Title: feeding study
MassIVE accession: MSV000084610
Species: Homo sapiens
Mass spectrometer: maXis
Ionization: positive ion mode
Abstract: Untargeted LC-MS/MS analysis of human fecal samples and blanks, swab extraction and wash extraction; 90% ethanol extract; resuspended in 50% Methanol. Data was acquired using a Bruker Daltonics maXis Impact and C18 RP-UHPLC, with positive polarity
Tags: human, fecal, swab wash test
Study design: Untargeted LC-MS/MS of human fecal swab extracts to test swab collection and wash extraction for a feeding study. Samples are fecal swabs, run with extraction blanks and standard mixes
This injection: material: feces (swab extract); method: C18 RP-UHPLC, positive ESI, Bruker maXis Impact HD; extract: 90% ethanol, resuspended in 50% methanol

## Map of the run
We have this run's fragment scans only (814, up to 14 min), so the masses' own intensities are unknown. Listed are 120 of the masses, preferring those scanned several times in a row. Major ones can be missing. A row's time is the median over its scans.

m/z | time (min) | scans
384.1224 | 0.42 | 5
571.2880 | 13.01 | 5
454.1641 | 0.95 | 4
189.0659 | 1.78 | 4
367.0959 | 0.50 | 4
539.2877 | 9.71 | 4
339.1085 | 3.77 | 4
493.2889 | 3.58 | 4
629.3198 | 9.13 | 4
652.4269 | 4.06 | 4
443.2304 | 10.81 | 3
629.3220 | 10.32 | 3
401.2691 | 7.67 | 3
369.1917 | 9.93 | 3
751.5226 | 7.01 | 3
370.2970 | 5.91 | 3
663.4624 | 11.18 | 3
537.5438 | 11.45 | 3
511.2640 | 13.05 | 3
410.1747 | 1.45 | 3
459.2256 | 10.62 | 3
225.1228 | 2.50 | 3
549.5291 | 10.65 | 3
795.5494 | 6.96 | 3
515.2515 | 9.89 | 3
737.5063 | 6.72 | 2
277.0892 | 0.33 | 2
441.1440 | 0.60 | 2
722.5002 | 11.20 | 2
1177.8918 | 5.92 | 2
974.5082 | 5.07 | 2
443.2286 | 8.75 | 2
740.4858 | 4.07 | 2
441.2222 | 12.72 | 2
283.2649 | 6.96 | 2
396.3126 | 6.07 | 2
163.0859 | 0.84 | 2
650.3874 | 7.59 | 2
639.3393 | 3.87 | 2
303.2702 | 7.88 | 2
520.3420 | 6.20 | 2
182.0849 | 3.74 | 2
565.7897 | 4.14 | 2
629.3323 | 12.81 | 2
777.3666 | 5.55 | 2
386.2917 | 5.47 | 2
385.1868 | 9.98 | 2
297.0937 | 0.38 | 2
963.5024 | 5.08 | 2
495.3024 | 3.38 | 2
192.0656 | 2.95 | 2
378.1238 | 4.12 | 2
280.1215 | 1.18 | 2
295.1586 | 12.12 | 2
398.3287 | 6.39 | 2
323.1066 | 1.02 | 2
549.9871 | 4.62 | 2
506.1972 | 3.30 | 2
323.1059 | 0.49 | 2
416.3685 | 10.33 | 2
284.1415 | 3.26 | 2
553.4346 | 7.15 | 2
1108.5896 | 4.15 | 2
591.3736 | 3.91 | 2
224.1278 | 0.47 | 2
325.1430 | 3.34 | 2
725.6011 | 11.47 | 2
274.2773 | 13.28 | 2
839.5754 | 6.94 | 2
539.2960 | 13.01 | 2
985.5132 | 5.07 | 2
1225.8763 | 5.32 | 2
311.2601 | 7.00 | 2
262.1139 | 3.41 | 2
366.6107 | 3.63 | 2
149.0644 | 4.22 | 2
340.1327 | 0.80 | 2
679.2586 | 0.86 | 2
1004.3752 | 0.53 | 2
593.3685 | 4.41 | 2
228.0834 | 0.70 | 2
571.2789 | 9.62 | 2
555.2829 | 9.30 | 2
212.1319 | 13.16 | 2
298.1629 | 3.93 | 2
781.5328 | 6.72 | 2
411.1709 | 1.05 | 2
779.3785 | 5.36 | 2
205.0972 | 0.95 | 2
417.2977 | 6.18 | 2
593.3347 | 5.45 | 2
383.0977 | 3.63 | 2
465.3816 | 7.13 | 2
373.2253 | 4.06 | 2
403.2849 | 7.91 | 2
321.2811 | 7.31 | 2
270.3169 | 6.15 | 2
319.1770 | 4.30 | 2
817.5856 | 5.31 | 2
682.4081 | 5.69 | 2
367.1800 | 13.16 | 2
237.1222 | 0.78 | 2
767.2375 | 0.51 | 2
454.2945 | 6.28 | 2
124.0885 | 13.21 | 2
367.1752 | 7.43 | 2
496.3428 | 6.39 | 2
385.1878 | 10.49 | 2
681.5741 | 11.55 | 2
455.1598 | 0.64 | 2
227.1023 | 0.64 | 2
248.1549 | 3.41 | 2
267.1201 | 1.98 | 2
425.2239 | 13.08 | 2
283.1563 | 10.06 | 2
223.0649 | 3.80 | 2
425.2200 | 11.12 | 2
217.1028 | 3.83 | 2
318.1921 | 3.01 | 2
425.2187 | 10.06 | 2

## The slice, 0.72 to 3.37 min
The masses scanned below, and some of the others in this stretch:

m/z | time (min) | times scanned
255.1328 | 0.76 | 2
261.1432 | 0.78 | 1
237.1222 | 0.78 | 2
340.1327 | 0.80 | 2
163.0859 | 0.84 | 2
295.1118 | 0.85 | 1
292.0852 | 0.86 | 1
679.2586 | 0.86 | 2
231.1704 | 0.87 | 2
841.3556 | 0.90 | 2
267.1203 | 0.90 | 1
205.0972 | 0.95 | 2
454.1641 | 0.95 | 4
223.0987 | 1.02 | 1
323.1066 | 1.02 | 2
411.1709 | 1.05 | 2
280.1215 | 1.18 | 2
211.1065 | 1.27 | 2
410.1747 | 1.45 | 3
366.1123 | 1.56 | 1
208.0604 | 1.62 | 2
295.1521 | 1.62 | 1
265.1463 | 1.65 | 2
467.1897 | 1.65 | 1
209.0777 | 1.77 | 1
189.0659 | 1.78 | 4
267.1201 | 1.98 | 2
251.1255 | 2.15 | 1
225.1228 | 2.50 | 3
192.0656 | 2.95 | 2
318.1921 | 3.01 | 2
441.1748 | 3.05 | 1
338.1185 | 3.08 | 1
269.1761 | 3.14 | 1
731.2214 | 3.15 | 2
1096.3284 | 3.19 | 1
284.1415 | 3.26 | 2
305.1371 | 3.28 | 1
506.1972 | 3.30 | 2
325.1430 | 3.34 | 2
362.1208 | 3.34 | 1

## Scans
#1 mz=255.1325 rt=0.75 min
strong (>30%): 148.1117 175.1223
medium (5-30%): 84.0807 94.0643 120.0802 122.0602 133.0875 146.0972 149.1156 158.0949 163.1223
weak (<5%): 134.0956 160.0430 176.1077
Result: The ion is C12H19N2O4+. Another ion of the same compound would help confirm this. Confidence 0.93.
Peak formulas, by exact mass: 84.0807 C5H10N+ | 94.0643 C6H8N+ | 120.0802 C8H10N+ | 122.0602 C7H8NO+ | 134.0956 C9H12N+ | 146.0972 C10H12N+ | 148.1117 C10H14N+ | 163.1223 C10H15N2+ (C2H4O4 lost) | 175.1223 C11H15N2+ (CH4O4 lost) | 176.1077 C11H14NO+ (CH5NO3 lost)

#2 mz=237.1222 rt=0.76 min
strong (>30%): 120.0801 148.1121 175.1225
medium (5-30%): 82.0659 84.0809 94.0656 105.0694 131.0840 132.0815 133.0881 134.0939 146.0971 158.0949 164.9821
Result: The ion is C12H17N2O3+. Confidence 0.99.
Peak formulas, by exact mass: 82.0659 C5H8N+ | 84.0809 C5H10N+ | 94.0656 C6H8N+ | 105.0694 C8H9+ | 120.0801 C8H10N+ | 132.0815 C9H10N+ | 146.0971 C10H12N+ (C2H5NO3 lost) | 148.1121 C10H14N+ (C2H3NO3 lost) | 175.1225 C11H15N2+ (CH2O3 lost)

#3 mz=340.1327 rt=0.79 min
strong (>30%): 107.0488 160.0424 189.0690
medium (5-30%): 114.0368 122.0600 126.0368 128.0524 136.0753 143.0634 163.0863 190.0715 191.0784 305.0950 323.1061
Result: Tentatively CC1(C)SC(CNC(=O)C(N)c2ccc(O)cc2)NC1C(=O)O (C15H21N3O4S, [M+H]+). Confidence 0.63. Likely class: Carboxylic acids and derivatives.
Ranked candidates for C15H21N3O4S [M+H]+: CC1(C)SC(CNC(=O)C(N)c2ccc(O)cc2)NC1C(=O)O, p=0.63 | none of these, p=0.37
Peak formulas, by exact mass: 107.0488 C7H7O+ | 114.0368 C5H8NS+ | 122.0600 C7H8NO+ | 126.0368 C6H8NS+ | 128.0524 C6H10NS+ | 136.0753 C8H10NO+ | 143.0634 C6H11N2S+ | 160.0424 C6H10NO2S+ | 163.0863 C9H11N2O+ | 189.0690 C7H13N2O2S+ | 305.0950 C15H17N2O3S+ (H2O + NH3 lost) | 323.1061 C15H19N2O4S+ (NH3 lost)

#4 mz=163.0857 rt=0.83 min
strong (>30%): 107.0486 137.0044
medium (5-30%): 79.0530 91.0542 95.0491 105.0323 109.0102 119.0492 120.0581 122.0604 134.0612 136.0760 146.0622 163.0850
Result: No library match. Formula: undetermined. Fragments with one fitting formula: 91.0542 C7H7+.

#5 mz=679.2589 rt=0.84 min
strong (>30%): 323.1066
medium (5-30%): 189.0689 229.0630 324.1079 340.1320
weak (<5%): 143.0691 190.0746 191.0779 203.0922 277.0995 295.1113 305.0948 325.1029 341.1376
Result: Comes out with scan 3, and the two masses fit one molecule, C15H21N3O4S, as [M+H]+ there and [2M+H]+ here. That would make the ion C30H43N6O8S2+.

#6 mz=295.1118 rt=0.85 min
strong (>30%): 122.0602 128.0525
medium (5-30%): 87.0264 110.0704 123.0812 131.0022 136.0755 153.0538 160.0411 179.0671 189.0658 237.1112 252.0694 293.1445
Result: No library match. Formula: undetermined.

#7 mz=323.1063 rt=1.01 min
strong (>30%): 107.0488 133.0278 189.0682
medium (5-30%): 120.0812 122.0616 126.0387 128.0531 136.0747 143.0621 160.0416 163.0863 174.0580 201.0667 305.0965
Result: Likely formula C15H18N2O4S ([M+H]+, ion C15H19N2O4S+). Confidence 0.95.
Peak formulas, by exact mass: 107.0488 C7H7O+ | 120.0812 C8H10N+ | 126.0387 C6H8NS+ | 128.0531 C6H10NS+ | 133.0278 C8H5O2+ | 136.0747 C8H10NO+ | 160.0416 C6H10NO2S+ | 163.0863 C9H11N2O+ | 174.0580 C7H12NO2S+ | 189.0682 C7H13N2O2S+ | 201.0667 C11H9N2O2+ | 305.0965 C15H17N2O3S+ (H2O lost)

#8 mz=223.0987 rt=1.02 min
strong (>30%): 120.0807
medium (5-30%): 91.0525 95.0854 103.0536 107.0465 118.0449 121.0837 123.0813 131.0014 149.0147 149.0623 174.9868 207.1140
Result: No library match. Tentative formulas, best first: C13H11N4+, score 0.10. Fragments with one fitting formula: 120.0807 C8H10N+, 95.0854 C7H11+.

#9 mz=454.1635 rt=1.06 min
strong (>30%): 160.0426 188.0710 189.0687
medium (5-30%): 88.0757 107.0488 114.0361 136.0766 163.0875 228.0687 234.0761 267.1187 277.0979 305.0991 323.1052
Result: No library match. Formula: undetermined. Fragments with one fitting formula: 136.0766 C8H10NO+, 88.0757 C4H10NO+.

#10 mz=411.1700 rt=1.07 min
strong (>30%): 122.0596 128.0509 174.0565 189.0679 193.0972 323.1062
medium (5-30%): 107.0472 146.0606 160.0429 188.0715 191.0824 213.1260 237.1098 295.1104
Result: Tentative composition C18H27N4O5S+. Confidence 0.58.
Ranked candidates for C18H26N4O5S [M+H]+: CC(N)C(=O)NC(C(=O)NCC1NC(C(=O)O)C(C)(C)S1)c1ccc(O)cc1 (in silico), p=0.11 | none of these, p=0.89
Peak formulas, by exact mass: 122.0596 C7H8NO+ | 128.0509 C9H6N+ | 146.0606 C9H8NO+ | 160.0429 C6H10NO2S+ | 174.0565 C10H8NO2+ | 188.0715 C11H10NO2+ | 189.0679 C7H13N2O2S+ | 191.0824 C10H11N2O2+ | 193.0972 C10H13N2O2+ | 323.1062 C15H19N2O4S+ (C3H8N2O lost)

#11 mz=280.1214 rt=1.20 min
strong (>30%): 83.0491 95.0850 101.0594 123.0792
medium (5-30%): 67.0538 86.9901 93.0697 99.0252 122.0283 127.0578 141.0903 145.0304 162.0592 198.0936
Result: Likely formula C11H21NO5S ([M+H]+, ion C11H22NO5S+). Confidence 0.96. Likely class: Carboxylic acids and derivatives.
Ranked candidates for C11H21NO5S [M+H]+: CCC(O)C(C(=O)O)C(CC)SCC(N)C(=O)O (in silico), p=0.11 | none of these, p=0.89
Peak formulas, by exact mass: 67.0538 C5H7+ | 83.0491 C5H7O+ | 86.9901 C3H3OS+ | 93.0697 C7H9+ | 95.0850 C7H11+ | 99.0252 C5H7S+ | 101.0594 C5H9O2+ | 122.0283 C3H8NO2S+ | 127.0578 C7H11S+ | 141.0903 C8H13O2+ | 162.0592 C6H12NO2S+ | 198.0936 C10H16NOS+

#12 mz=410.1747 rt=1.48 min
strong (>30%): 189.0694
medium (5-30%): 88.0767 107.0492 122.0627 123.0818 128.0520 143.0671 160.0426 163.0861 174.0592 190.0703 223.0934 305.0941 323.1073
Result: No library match. Formula: undetermined. Fragments with one fitting formula: 88.0767 C4H10NO+.

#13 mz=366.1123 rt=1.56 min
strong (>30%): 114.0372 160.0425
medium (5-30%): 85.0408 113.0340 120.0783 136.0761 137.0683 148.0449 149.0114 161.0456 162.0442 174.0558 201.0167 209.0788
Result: Likely formula C16H19N3O5S ([M+H]+, ion C16H20N3O5S+). Confidence 0.90. Likely class: Peptidomimetics.
Ranked candidates for C16H19N3O5S [M+H]+: amoxicillin diketopiperazine, CC1(C)SC(C2NC(=O)C(c3ccc(O)cc3)NC2=O)NC1C(=O)O, p=0.18 | none of these, p=0.82
Peak formulas, by exact mass: 85.0408 C3H5N2O+ | 113.0340 C4H5N2O2+ | 114.0372 C5H8NS+ | 136.0761 C8H10NO+ | 160.0425 C6H10NO2S+ | 174.0558 C10H8NO2+

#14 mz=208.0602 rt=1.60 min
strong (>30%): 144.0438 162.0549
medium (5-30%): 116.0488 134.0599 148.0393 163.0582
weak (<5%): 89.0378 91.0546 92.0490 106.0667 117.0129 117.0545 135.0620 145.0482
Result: Likely formula C10H9NO4 ([M+H]+, ion C10H10NO4+). Confidence 1.00. Likely class: Indoles and derivatives.
Ranked candidates for C10H9NO4 [M+H]+: 2-(7-hydroxy-2-oxo-1,3-dihydroindol-3-yl)acetic acid, O=C(O)CC1C(=O)Nc2c(O)cccc21, p=0.14 | 2-(6-hydroxy-2-oxo-1,3-dihydroindol-3-yl)acetic acid, O=C(O)CC1C(=O)Nc2cc(O)ccc21, p=0.05 | 2-(5-hydroxy-2-oxo-1,3-dihydroindol-3-yl)acetic acid, O=C(O)CC1C(=O)Nc2ccc(O)cc21 (in silico), p=0.03 | none of these, p=0.78
Peak formulas, by exact mass: 116.0488 C8H6N+ (C2H4O4 lost) | 134.0599 C8H8NO+ (C2H2O3 lost) | 144.0438 C9H6NO+ (CH2O2 + H2O lost) | 148.0393 C8H6NO2+ (C2H4O2 lost) | 162.0549 C9H8NO2+ (CH2O2 lost)

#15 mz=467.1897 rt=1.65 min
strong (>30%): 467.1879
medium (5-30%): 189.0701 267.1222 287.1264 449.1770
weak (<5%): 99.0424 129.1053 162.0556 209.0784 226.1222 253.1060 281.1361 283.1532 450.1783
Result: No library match. Formula: undetermined. Neutral losses: H2O to 449.1770, C6H12O6 to 287.1264.

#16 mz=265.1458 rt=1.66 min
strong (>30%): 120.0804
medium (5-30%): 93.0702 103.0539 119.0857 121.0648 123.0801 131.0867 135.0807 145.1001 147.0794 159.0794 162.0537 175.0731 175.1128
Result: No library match. Tentative formulas, best first: C16H17N4+, score 0.53. If right, neutral C16H16N4, [M+H]+. Assuming C16H17N4+: peaks explained: 145.1001 C11H13+, 131.0867 C10H11+, 120.0804 C8H10N+, 119.0857 C9H11+, 103.0539 C8H7+, 93.0702 C7H9+.

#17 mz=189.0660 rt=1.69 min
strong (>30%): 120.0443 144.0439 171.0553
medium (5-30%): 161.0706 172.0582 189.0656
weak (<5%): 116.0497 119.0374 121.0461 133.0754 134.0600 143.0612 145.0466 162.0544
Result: Likely formula C10H8N2O2 ([M+H]+, ion C10H9N2O2+). Confidence 0.92.
Peak formulas, by exact mass: 116.0497 C8H6N+ (C2H3NO2 lost) | 120.0443 C7H6NO+ (C3H3NO lost) | 144.0439 C9H6NO+ (CH3NO lost) | 161.0706 C9H9N2O+ (CO lost) | 171.0553 C10H7N2O+ (H2O lost) | 189.0656 precursor

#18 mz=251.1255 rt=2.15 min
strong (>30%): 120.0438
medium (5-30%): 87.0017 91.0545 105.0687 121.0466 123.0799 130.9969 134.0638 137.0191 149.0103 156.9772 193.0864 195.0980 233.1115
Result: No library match. Formula: undetermined.

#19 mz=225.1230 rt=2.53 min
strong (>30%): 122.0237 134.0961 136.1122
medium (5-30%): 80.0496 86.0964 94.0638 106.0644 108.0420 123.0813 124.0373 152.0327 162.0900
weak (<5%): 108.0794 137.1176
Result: Likely formula C11H16N2O3 ([M+H]+, ion C11H17N2O3+). Confidence 0.80.
Ranked candidates for C11H16N2O3 [M+H]+: NCCCCCn1c(C=O)ccc1C(=O)O (in silico), p=0.17 | none of these, p=0.83
Peak formulas, by exact mass: 80.0496 C5H6N+ | 86.0964 C5H12N+ | 106.0644 C7H8N+ | 122.0237 C6H4NO2+ | 134.0961 C9H12N+ (C2H5NO3 lost) | 136.1122 C9H14N+ (C2H3NO3 lost)

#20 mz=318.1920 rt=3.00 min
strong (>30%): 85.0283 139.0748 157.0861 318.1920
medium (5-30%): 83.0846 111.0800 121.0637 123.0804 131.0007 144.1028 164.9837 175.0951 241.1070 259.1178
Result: CAR 8:1;O2, C15H27NO6, [M+H]+; acylcarnitine by its class-specific fragments.
Peak formulas, by exact mass: 83.0846 C6H11+ | 85.0283 C4H5O2+ | 111.0800 C7H11O+ | 121.0637 C8H9O+ | 139.0748 C8H11O2+ | 144.1028 C7H14NO2+ | 157.0861 C8H13O3+ | 241.1070 C12H17O5+ | 259.1178 C12H19O6+ (C3H9N lost) | 318.1920 precursor

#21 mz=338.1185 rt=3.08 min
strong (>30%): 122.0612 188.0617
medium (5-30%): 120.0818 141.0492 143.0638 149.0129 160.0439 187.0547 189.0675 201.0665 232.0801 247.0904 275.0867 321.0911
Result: Likely formula C15H19N3O4S ([M+H]+, ion C15H20N3O4S+). Confidence 0.84.
Peak formulas, by exact mass: 120.0818 C8H10N+ | 122.0612 C7H8NO+ | 141.0492 C6H9N2S+ | 143.0638 C6H11N2S+ | 160.0439 C6H10NO2S+ | 187.0547 C7H11N2O2S+ | 201.0665 C11H9N2O2+ | 232.0801 C13H14NOS+ | 247.0904 C13H15N2OS+ (C2H5NO3 lost) | 275.0867 C14H15N2O2S+ (CH5NO2 lost) | 321.0911 C15H17N2O4S+ (NH3 lost)

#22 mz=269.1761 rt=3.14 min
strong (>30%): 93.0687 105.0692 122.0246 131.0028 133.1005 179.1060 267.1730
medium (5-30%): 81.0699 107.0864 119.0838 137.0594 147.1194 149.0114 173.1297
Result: The ion is C15H25O4+. Confidence 1.00.
Ranked candidates for C15H24O4 [M+H]+: Deoxydihydro-artemisinin, CC1CCC2C(C)C(O)OC3OC4(C)CCC1C32O4, p=0.06 | CC1CCC2C(C)COC3OC4(C)CCC1C32OO4, p=0.04 | none of these, p=0.90
Peak formulas, by exact mass: 81.0699 C6H9+ | 93.0687 C7H9+ | 105.0692 C8H9+ | 107.0864 C8H11+ | 133.1005 C10H13+ | 137.0594 C8H9O2+ | 179.1060 C11H15O2+ (C4H10O2 lost)

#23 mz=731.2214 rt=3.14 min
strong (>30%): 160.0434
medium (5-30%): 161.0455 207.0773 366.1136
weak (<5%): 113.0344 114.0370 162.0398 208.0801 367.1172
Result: The ion is C32H39N6O10S2+. Confidence 0.99. Likely class: Peptidomimetics.
Peak formulas, by exact mass: 160.0434 C6H10NO2S+ | 207.0773 C10H11N2O3+

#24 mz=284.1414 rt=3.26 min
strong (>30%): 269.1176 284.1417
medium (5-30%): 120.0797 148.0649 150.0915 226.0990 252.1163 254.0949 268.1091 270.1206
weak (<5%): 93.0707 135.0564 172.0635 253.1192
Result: Likely formula C16H17N3O2 ([M+H]+, ion C16H18N3O2+). Confidence 0.95.
Ranked candidates for C16H17N3O2 [M+H]+: COc1c(C)cnc(Cc2nc3ccc(O)cc3[nH]2)c1C (in silico), p=0.20 | COc1ccc2nc(Cc3[nH]cc(C)c(=O)c3C)[nH]c2c1, p=0.06 | none of these, p=0.74
Peak formulas, by exact mass: 93.0707 C7H9+ | 120.0797 C8H10N+ | 135.0564 C7H7N2O+ | 150.0915 C9H12NO+ | 268.1091 C15H14N3O2+ (CH4 lost) | 284.1417 precursor

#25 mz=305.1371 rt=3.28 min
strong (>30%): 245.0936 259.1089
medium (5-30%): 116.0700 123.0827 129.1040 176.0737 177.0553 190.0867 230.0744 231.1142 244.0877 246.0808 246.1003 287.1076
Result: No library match. Formula: undetermined. Neutral losses: C6H8O6 to 129.1040. Fragments with one fitting formula: 116.0700 C5H10NO2+.

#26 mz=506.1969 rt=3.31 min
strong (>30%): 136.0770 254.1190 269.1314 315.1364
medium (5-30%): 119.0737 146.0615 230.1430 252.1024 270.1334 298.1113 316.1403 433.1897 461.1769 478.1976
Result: Likely formula C27H27N3O7 ([M+H]+, ion C27H28N3O7+). Confidence 0.96.
Ranked candidates for C27H27N3O7 [M+H]+: NC1Cc2ccc(O)c(c2)Oc2ccc(cc2)CC(C(=O)O)NC(=O)C(Cc2ccc(O)cc2)NC1=O (in silico), p=0.14 | NC1Cc2ccc(cc2)Oc2cc(ccc2O)CC(C(=O)O)N=C(O)C(Cc2ccc(O)cc2)N=C1O (in silico), p=0.03 | none of these, p=0.83
Peak formulas, by exact mass: 136.0770 C8H10NO+ | 146.0615 C9H8NO+ | 252.1024 C16H14NO2+ | 254.1190 C16H16NO2+ | 269.1314 C21H17+ | 478.1976 C26H28N3O6+ (CO lost)

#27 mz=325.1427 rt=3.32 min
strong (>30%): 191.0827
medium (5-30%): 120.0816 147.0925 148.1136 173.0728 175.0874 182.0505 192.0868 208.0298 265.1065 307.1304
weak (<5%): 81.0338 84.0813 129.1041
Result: [M+H]+ of C15H20N2O6, probably Quinoxalinedione + 2Methyl +, Cc1cc2[nH]c(=O)c(=O)n(CC(O)C(O)C(O)CO)c2cc1C. Confidence 0.73. Likely class: Diazanaphthalenes.
Ranked candidates for C15H20N2O6 [M+H]+: Quinoxalinedione + 2Methyl +, Cc1cc2[nH]c(=O)c(=O)n(CC(O)C(O)C(O)CO)c2cc1C, p=0.73 | Cc1cc2[nH]c(=O)c(=O)[nH]c2c(CC(O)C(O)C(O)CO)c1C, p=0.05 | none of these, p=0.22
Peak formulas, by exact mass: 81.0338 C5H5O+ | 84.0813 C5H10N+ | 120.0816 C8H10N+ | 147.0925 C9H11N2+ | 175.0874 C10H11N2O+ | 191.0827 C10H11N2O2+ (piece *n1c(=O)c(=O)[nH]c2cc(C)c(C)cc21) | 265.1065 C14H17O5+ (CH4N2O lost) | 307.1304 C15H19N2O5+ (H2O lost)

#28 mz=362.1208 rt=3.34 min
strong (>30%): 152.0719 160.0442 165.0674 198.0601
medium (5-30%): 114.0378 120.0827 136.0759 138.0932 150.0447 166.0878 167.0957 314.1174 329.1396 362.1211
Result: Likely formula C17H19N3O4S ([M+H]+, ion C17H20N3O4S+). Confidence 0.92.
Peak formulas, by exact mass: 114.0378 C5H8NS+ | 136.0759 C8H10NO+ | 152.0719 C8H10NO2+ | 160.0442 C6H10NO2S+ | 165.0674 C8H9N2O2+ | 166.0878 C9H12NO2+ | 198.0601 C9H12NO2S+ | 362.1211 precursor

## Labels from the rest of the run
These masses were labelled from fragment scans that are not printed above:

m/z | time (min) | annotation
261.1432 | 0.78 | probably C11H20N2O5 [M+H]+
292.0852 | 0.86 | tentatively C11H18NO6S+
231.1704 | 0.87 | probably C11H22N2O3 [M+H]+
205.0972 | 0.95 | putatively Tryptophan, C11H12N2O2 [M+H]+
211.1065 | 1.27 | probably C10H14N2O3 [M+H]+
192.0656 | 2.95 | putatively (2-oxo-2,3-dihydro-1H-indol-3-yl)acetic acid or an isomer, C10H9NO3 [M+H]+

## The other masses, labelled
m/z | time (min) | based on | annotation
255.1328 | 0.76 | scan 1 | probably C12H19N2O4+
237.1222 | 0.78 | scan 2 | C12H17N2O3+
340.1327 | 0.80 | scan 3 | tentatively CC1(C)SC(CNC(=O)C(N)c2ccc(O)cc2)NC1C(=O)O, C15H21N3O4S [M+H]+
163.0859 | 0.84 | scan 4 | unassigned
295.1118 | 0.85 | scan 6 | unassigned
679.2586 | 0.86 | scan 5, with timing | probably [2M+H]+ of the molecule that gives 340.1327 (tentatively CC1(C)SC(CNC(=O)C(N)c2ccc(O)cc2)NC1C(=O)O)
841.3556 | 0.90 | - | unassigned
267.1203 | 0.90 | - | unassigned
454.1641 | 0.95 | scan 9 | unassigned
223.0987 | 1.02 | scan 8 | unassigned
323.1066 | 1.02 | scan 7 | probably C15H18N2O4S [M+H]+
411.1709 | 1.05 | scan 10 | tentatively C18H27N4O5S+
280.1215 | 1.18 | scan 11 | probably C11H21NO5S [M+H]+
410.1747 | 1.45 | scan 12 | unassigned
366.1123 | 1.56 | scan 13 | probably C16H19N3O5S [M+H]+
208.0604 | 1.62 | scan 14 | probably C10H9NO4 [M+H]+
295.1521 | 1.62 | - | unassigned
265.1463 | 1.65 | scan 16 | unassigned
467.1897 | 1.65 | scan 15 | unassigned
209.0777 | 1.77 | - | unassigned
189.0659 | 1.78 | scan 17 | probably C10H8N2O2 [M+H]+
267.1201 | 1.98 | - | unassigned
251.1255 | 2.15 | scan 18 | unassigned
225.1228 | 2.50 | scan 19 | probably C11H16N2O3 [M+H]+
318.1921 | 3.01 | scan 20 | CAR 8:1;O2, C15H27NO6 [M+H]+
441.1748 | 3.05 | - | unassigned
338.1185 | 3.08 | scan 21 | probably C15H19N3O4S [M+H]+
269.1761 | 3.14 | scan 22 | C15H25O4+
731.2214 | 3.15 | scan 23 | C32H39N6O10S2+
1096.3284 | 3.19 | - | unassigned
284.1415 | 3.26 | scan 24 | probably C16H17N3O2 [M+H]+
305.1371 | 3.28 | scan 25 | unassigned
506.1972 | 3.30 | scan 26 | probably C27H27N3O7 [M+H]+
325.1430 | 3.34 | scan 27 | likely Quinoxalinedione + 2Methyl +, C15H20N2O6 [M+H]+
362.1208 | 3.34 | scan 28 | probably C17H19N3O4S [M+H]+

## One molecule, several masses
- At 0.80 min, 2 masses probably come from one molecule, tentatively CC1(C)SC(CNC(=O)C(N)c2ccc(O)cc2)NC1C(=O)O (C15H21N3O4S): 340.1327 [M+H]+ and 679.2586 [2M+H]+.